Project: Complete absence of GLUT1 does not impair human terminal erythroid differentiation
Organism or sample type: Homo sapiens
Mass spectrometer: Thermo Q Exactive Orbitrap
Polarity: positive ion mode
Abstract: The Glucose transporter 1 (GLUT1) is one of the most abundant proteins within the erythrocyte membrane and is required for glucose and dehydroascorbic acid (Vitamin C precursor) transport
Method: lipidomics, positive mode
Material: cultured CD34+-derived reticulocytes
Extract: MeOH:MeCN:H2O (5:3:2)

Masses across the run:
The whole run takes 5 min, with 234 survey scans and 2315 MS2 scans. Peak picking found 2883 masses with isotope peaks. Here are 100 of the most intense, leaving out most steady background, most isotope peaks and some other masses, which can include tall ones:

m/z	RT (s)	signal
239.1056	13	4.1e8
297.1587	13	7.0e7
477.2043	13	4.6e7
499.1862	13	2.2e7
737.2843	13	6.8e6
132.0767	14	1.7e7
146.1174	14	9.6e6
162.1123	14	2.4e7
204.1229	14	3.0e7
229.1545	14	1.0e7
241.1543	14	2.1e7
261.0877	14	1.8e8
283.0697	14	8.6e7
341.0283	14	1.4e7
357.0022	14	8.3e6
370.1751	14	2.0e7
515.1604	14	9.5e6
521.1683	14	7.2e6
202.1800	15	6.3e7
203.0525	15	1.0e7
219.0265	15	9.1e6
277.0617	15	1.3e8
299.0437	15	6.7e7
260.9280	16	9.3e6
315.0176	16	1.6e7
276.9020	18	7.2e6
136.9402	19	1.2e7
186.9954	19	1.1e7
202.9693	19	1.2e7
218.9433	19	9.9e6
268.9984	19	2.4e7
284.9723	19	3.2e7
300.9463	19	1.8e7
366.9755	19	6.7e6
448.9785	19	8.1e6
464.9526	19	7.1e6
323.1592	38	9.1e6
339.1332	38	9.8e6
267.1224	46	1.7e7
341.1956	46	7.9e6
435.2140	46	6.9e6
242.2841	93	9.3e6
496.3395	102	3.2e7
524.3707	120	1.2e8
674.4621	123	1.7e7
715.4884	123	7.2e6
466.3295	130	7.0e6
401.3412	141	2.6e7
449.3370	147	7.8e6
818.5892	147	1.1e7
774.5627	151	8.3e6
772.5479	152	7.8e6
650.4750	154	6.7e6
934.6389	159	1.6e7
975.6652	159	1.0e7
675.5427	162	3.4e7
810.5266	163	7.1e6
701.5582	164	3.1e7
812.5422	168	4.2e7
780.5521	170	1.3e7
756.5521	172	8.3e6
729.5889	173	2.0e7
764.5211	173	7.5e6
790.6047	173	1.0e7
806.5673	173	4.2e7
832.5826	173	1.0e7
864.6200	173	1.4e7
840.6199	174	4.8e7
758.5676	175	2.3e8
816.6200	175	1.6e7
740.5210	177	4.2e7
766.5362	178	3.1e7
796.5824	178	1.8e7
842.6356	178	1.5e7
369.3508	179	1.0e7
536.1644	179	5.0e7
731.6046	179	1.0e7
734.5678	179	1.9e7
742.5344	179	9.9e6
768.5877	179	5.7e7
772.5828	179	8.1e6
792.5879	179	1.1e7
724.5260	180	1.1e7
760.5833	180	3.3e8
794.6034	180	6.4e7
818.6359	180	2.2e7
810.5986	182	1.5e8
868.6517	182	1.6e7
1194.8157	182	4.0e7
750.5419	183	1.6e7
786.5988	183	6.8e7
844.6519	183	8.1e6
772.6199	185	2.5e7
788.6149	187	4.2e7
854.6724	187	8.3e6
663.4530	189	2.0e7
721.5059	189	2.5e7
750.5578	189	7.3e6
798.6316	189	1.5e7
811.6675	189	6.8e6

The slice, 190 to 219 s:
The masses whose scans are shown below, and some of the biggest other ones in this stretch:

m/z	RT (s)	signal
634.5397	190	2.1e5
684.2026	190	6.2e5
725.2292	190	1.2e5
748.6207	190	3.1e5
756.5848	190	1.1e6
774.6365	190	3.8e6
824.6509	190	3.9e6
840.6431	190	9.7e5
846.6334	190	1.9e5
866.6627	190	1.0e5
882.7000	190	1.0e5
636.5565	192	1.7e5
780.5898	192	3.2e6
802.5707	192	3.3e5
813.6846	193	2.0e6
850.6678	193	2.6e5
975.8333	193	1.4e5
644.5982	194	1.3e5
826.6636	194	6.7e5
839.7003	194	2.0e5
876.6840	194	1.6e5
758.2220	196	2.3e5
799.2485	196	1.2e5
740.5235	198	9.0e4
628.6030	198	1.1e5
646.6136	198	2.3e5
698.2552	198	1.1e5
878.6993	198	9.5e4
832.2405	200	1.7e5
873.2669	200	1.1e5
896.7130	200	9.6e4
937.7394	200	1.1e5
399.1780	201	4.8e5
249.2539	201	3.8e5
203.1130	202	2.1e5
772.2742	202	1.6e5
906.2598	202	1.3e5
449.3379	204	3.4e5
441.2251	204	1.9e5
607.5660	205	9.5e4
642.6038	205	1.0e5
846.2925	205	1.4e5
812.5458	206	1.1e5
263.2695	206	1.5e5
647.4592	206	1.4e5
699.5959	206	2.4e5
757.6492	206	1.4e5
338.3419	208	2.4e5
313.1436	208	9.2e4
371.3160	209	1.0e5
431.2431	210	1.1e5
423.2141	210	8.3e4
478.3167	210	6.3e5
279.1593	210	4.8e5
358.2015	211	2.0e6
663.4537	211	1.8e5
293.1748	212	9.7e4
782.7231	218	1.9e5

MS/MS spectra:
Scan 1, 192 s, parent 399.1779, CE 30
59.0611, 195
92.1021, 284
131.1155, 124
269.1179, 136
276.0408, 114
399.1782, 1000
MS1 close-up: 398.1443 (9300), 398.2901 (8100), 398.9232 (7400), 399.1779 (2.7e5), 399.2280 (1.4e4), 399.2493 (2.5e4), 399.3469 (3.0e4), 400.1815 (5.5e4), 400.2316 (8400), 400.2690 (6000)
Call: Composition C21H28NaO6+; not identified further. Another ion of the same compound would help confirm this.

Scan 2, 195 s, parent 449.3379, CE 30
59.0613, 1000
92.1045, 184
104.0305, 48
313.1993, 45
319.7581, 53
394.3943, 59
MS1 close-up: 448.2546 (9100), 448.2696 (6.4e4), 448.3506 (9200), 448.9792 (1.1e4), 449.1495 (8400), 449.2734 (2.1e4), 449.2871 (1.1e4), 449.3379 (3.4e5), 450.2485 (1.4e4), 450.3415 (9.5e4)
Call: Ion formula probably C26H45N2O4+. A better scan would help confirm this. Confidence 0.70.
Peaks: 59.0613 C2H7N2+

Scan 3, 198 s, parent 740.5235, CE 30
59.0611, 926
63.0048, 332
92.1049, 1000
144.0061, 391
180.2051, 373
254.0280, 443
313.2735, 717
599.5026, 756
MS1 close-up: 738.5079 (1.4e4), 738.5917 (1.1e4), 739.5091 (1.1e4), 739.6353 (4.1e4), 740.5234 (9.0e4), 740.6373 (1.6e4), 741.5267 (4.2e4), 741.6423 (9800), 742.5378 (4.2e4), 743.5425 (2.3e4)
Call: Fragments are those of a phosphatidylethanolamine. Mass fits PE 36:4, C41H74NO8P, as [M+H]+. Sum composition; the individual chains are not resolved.
Peaks: 144.0061 CH7NO5P+

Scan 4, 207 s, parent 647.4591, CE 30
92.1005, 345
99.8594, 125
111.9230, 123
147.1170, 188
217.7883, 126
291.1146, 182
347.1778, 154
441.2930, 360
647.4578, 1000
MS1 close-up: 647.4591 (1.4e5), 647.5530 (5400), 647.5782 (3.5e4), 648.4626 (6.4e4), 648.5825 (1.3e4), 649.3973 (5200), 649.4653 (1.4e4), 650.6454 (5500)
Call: [M+H]+ of C42H63O3P, probably Irgafos 168, CC(C)(C)c1ccc(OP(Oc2ccc(C(C)(C)C)cc2C(C)(C)C)Oc2ccc(C(C)(C)C)cc2C(C)(C)C)c(C(C)(C)C)c1. Confidence 0.72.
Peaks: 647.4578 C42H64O3P+ (precursor); 347.1778 C20H28O3P+; 291.1146 C16H20O3P+; 147.1170 C11H15+

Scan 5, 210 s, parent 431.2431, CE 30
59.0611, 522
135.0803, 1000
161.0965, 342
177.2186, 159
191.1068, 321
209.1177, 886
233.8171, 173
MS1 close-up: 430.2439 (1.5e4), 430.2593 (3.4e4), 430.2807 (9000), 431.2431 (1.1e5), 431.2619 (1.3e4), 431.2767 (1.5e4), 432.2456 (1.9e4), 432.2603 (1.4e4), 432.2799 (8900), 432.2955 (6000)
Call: Ion C25H35O6+, likely [M+H]+ of C25H34O6; structure open. Confidence 0.75. Likely class: Benzene and substituted derivatives.
Peaks: 209.1177 C12H17O3+; 191.1068 C12H15O2+; 161.0965 C11H13O+; 135.0803 C9H11O+

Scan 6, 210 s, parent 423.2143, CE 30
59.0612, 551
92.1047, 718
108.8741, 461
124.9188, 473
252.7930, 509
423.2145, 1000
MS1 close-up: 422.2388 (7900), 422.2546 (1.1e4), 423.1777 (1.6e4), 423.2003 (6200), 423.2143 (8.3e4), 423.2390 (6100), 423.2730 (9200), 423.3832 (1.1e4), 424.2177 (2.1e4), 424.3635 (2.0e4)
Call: Composition C24H32NaO5+; not identified further. Another ion of the same compound would help confirm this. Much of the strong signal is not assigned to this ion.

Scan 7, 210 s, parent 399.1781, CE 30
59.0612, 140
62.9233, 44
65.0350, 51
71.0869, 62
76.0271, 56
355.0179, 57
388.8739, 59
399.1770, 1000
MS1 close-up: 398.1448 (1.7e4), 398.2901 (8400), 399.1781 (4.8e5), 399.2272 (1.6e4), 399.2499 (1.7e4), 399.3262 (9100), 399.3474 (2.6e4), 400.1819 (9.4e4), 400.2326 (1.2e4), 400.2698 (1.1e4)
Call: Ion formula probably C21H28NaO6+. Another ion of the same compound would help confirm this.

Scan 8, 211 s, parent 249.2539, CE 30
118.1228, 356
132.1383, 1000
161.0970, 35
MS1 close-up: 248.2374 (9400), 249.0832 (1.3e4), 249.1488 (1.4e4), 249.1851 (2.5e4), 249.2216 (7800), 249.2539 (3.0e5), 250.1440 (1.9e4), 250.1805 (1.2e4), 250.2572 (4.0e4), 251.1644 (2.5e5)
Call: Fragments with one fitting formula: 132.1383 C7H18NO+, 118.1228 C6H16NO+.

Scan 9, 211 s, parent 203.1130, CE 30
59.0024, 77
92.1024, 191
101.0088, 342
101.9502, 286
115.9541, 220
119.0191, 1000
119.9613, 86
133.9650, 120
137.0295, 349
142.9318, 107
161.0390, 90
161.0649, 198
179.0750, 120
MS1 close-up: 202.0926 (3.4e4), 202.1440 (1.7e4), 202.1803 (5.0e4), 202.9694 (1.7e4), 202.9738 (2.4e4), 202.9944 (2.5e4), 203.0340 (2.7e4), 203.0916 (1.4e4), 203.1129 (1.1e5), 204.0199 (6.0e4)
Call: Likely magnesium adduct ion: MgC8H19O4+. Confidence 0.80. The spectrum may be mixed.

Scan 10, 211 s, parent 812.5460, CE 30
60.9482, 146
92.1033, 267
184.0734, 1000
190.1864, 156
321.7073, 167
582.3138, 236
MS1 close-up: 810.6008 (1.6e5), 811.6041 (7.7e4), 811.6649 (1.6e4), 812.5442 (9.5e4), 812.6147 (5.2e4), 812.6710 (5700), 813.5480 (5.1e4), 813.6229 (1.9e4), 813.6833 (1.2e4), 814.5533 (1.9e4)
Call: Ion C44H79NO10P+, likely [M+H]+ of C44H78NO10P; structure open. A better scan would help confirm this. Confidence 0.76.
Peaks: 184.0734 C5H15NO4P+

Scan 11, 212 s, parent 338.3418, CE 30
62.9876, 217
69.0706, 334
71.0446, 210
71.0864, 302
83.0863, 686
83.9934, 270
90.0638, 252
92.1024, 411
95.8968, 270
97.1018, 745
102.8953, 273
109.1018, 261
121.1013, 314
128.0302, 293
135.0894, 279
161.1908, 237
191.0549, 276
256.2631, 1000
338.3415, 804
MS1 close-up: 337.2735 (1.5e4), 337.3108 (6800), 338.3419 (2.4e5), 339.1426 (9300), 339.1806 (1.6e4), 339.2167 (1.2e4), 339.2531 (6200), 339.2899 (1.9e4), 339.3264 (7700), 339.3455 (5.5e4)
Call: Ion formula probably C22H44NO+.

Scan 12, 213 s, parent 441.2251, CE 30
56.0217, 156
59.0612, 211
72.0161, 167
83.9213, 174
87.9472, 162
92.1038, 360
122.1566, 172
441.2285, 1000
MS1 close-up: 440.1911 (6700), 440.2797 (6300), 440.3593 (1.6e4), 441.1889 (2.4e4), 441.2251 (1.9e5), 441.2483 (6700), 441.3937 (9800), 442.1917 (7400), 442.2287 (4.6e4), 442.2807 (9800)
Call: Composition C24H34NaO6+; not identified further. Another ion of the same compound would help confirm this. Much of the strong signal is not assigned to this ion.

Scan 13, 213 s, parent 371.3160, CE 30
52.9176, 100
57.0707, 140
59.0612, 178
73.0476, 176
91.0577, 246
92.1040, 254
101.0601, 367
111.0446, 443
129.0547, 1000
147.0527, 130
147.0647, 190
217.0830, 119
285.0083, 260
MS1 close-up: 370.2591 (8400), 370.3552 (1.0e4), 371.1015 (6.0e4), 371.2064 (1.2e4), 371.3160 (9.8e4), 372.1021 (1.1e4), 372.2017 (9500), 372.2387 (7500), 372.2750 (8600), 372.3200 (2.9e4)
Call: Composition C22H43O4+; not identified further. A better scan would help confirm this. Confidence 0.96. The spectrum may be mixed.
Peaks: 129.0547 C6H9O3+; 111.0446 C6H7O2+; 101.0601 C5H9O2+; 57.0707 C4H9+

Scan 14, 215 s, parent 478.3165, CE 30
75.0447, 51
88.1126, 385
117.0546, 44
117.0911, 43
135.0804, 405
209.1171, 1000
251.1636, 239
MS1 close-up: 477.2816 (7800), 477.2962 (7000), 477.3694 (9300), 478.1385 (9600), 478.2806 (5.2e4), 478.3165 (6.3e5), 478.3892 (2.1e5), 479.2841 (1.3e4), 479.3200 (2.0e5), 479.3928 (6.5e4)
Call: Ion formula probably C27H44NO6+. Confidence 0.81. Likely class: Benzene and substituted derivatives.
Peaks: 209.1171 C12H17O3+; 135.0804 C9H11O+; 117.0911 C6H13O2+; 117.0546 C5H9O3+; 75.0447 C3H7O2+

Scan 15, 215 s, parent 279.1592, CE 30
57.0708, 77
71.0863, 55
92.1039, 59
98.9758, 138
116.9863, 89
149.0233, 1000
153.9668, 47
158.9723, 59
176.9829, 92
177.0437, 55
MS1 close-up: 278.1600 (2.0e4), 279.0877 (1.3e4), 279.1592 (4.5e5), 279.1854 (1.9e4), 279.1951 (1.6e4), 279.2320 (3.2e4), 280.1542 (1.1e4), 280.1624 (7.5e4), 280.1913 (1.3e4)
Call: [M+H]+ of C16H22O4; best candidate, uncertain: MEHP, CCCCC(CC)COC(=O)c1ccccc1C(=O)O. Confidence 0.55. Likely class: Benzene and substituted derivatives.
Peaks: 149.0233 C8H5O3+; 71.0863 C5H11+; 57.0708 C4H9+
Ranked candidates for C16H22O4 [M+H]+: MEHP, CCCCC(CC)COC(=O)c1ccccc1C(=O)O 0.55; Dibutyl phthalate, CCCCOC(=O)c1ccccc1C(=O)OCCCC 0.08; Octyl hydrogen phthalate, CCCCCCCCOC(=O)c1ccccc1C(=O)O 0.06; Diisobutyl phthalate, CC(C)COC(=O)c1ccccc1C(=O)OCC(C)C 0.04; something else 0.27

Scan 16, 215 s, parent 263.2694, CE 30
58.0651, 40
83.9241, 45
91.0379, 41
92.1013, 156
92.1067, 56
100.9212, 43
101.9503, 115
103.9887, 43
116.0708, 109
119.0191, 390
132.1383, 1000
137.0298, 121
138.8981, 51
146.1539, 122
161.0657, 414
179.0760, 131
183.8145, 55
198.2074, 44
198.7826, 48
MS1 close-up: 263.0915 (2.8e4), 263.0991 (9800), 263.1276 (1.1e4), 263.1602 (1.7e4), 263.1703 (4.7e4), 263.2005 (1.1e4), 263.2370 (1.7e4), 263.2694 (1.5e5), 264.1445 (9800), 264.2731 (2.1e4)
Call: Ion formula probably C14H35N2O2+. Much of the strong signal is not assigned to this ion. The spectrum may be mixed.

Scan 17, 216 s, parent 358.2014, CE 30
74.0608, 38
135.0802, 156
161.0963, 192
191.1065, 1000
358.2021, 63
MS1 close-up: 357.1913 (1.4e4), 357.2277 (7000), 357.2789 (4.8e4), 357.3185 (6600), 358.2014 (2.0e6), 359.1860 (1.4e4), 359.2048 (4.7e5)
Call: [M+NH4]+ of C21H24O4, probably Bisphenol A diglycidyl ether, CC(C)(c1ccc(OCC2CO2)cc1)c1ccc(OCC2CO2)cc1. Confidence 0.89. Likely class: Benzene and substituted derivatives.
Peaks: 358.2021 C21H28NO4+ (precursor); 191.1065 C12H15O2+; 161.0963 C11H13O+; 135.0802 C9H11O+
Ranked candidates for C21H24O4 [M+NH4]+: Bisphenol A diglycidyl ether, CC(C)(c1ccc(OCC2CO2)cc1)c1ccc(OCC2CO2)cc1 0.89; something else 0.11

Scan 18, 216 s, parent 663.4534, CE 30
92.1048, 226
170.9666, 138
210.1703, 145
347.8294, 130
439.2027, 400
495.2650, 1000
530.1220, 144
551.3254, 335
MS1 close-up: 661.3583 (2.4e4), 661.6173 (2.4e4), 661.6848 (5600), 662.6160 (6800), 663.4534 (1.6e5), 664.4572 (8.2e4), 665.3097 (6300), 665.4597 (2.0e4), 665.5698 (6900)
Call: [M+H]+ of C42H63O4P; best candidate, uncertain: Tris(2,4-di-tert-butylphenyl)phosphate, CC(C)(C)c1ccc(OP(=O)(Oc2ccc(C(C)(C)C)cc2C(C)(C)C)Oc2ccc(C(C)(C)C)cc2C(C)(C)C)c(C(C)(C)C)c1.

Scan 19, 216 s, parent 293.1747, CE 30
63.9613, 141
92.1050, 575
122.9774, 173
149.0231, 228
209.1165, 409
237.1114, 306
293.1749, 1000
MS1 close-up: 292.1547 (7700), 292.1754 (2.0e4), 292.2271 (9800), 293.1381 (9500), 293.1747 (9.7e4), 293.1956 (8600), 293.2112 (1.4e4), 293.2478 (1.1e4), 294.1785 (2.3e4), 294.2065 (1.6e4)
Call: Ion formula probably C17H25O4+. A better scan would help confirm this.

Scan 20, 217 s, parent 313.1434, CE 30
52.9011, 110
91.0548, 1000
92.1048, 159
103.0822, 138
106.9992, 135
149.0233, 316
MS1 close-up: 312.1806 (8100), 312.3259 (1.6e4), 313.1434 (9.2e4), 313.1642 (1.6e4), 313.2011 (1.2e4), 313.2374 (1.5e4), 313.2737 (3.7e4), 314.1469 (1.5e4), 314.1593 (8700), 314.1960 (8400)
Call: Tentatively Benzyl butyl phthalate, CCCCOC(=O)c1ccccc1C(=O)OCc1ccccc1 or a related isomer (C19H20O4, [M+H]+). Confidence 0.59. Likely class: Benzene and substituted derivatives.
Peaks: 149.0233 C8H5O3+; 91.0548 C7H7+

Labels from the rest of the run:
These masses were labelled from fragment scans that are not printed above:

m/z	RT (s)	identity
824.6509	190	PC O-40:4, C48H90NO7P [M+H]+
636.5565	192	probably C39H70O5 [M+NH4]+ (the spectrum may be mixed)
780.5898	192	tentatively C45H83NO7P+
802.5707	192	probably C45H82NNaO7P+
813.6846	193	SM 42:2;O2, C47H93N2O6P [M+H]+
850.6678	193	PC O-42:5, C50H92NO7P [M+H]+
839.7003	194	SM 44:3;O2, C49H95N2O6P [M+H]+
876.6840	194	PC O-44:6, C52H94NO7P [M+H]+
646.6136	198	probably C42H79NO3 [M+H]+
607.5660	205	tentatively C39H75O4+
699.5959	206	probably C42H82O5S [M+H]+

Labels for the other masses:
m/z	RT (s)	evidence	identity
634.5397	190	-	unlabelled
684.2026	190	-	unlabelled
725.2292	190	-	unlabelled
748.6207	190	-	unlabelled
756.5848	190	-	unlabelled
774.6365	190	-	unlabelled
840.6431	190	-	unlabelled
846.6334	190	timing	probably [M+Na]+ of the molecule that gives 824.6509 (PC O-40:4)
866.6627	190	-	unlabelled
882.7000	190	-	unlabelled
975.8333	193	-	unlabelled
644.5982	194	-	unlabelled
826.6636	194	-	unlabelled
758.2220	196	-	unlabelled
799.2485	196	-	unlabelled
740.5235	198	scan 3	PE 36:4, C41H74NO8P [M+H]+
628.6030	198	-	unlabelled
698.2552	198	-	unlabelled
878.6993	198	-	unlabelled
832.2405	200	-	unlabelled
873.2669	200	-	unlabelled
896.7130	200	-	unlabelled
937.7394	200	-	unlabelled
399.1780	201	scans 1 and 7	probably C21H28NaO6+
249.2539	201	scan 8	unlabelled
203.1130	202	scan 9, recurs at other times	probably a magnesium adduct ion (perhaps background, or a peak's tail)
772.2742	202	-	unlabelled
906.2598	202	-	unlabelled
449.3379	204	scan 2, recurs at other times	tentatively C26H45N2O4+ (perhaps background, or a peak's tail)
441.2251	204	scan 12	probably C24H34NaO6+ (the spectrum may be mixed)
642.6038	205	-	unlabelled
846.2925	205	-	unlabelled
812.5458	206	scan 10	probably C44H78NO10P [M+H]+
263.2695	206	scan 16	tentatively C14H35N2O2+ (the spectrum may be mixed)
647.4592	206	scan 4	likely Irgafos 168, C42H63O3P [M+H]+, usually a lab contaminant
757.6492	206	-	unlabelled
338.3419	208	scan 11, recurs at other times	tentatively C22H44NO+ (perhaps background, or a peak's tail)
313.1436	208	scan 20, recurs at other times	tentatively Benzyl butyl phthalate or an isomer, C19H20O4 [M+H]+, usually a lab contaminant (perhaps background, or a peak's tail)
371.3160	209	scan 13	probably C22H43O4+ (the spectrum may be mixed)
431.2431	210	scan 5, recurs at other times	probably C25H34O6 [M+H]+ (perhaps background, or a peak's tail)
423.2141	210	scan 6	probably C24H32NaO5+ (the spectrum may be mixed)
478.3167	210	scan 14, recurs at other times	tentatively C27H44NO6+ (perhaps background, or a peak's tail)
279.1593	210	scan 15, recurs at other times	tentatively MEHP, C16H22O4 [M+H]+, usually a lab contaminant (perhaps background, or a peak's tail)
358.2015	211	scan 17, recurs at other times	likely Bisphenol A diglycidyl ether, C21H24O4 [M+NH4]+, usually a lab contaminant (perhaps background, or a peak's tail)
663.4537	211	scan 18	tentatively Tris(2,4-di-tert-butylphenyl)phosphate, C42H63O4P [M+H]+, usually a lab contaminant
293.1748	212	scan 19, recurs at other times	tentatively C17H25O4+ (perhaps background, or a peak's tail)
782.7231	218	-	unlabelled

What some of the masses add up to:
- At 190 s, 2 masses probably come from one molecule, PC O-40:4 (C48H90NO7P): 824.6509 [M+H]+ and 846.6334 [M+Na]+.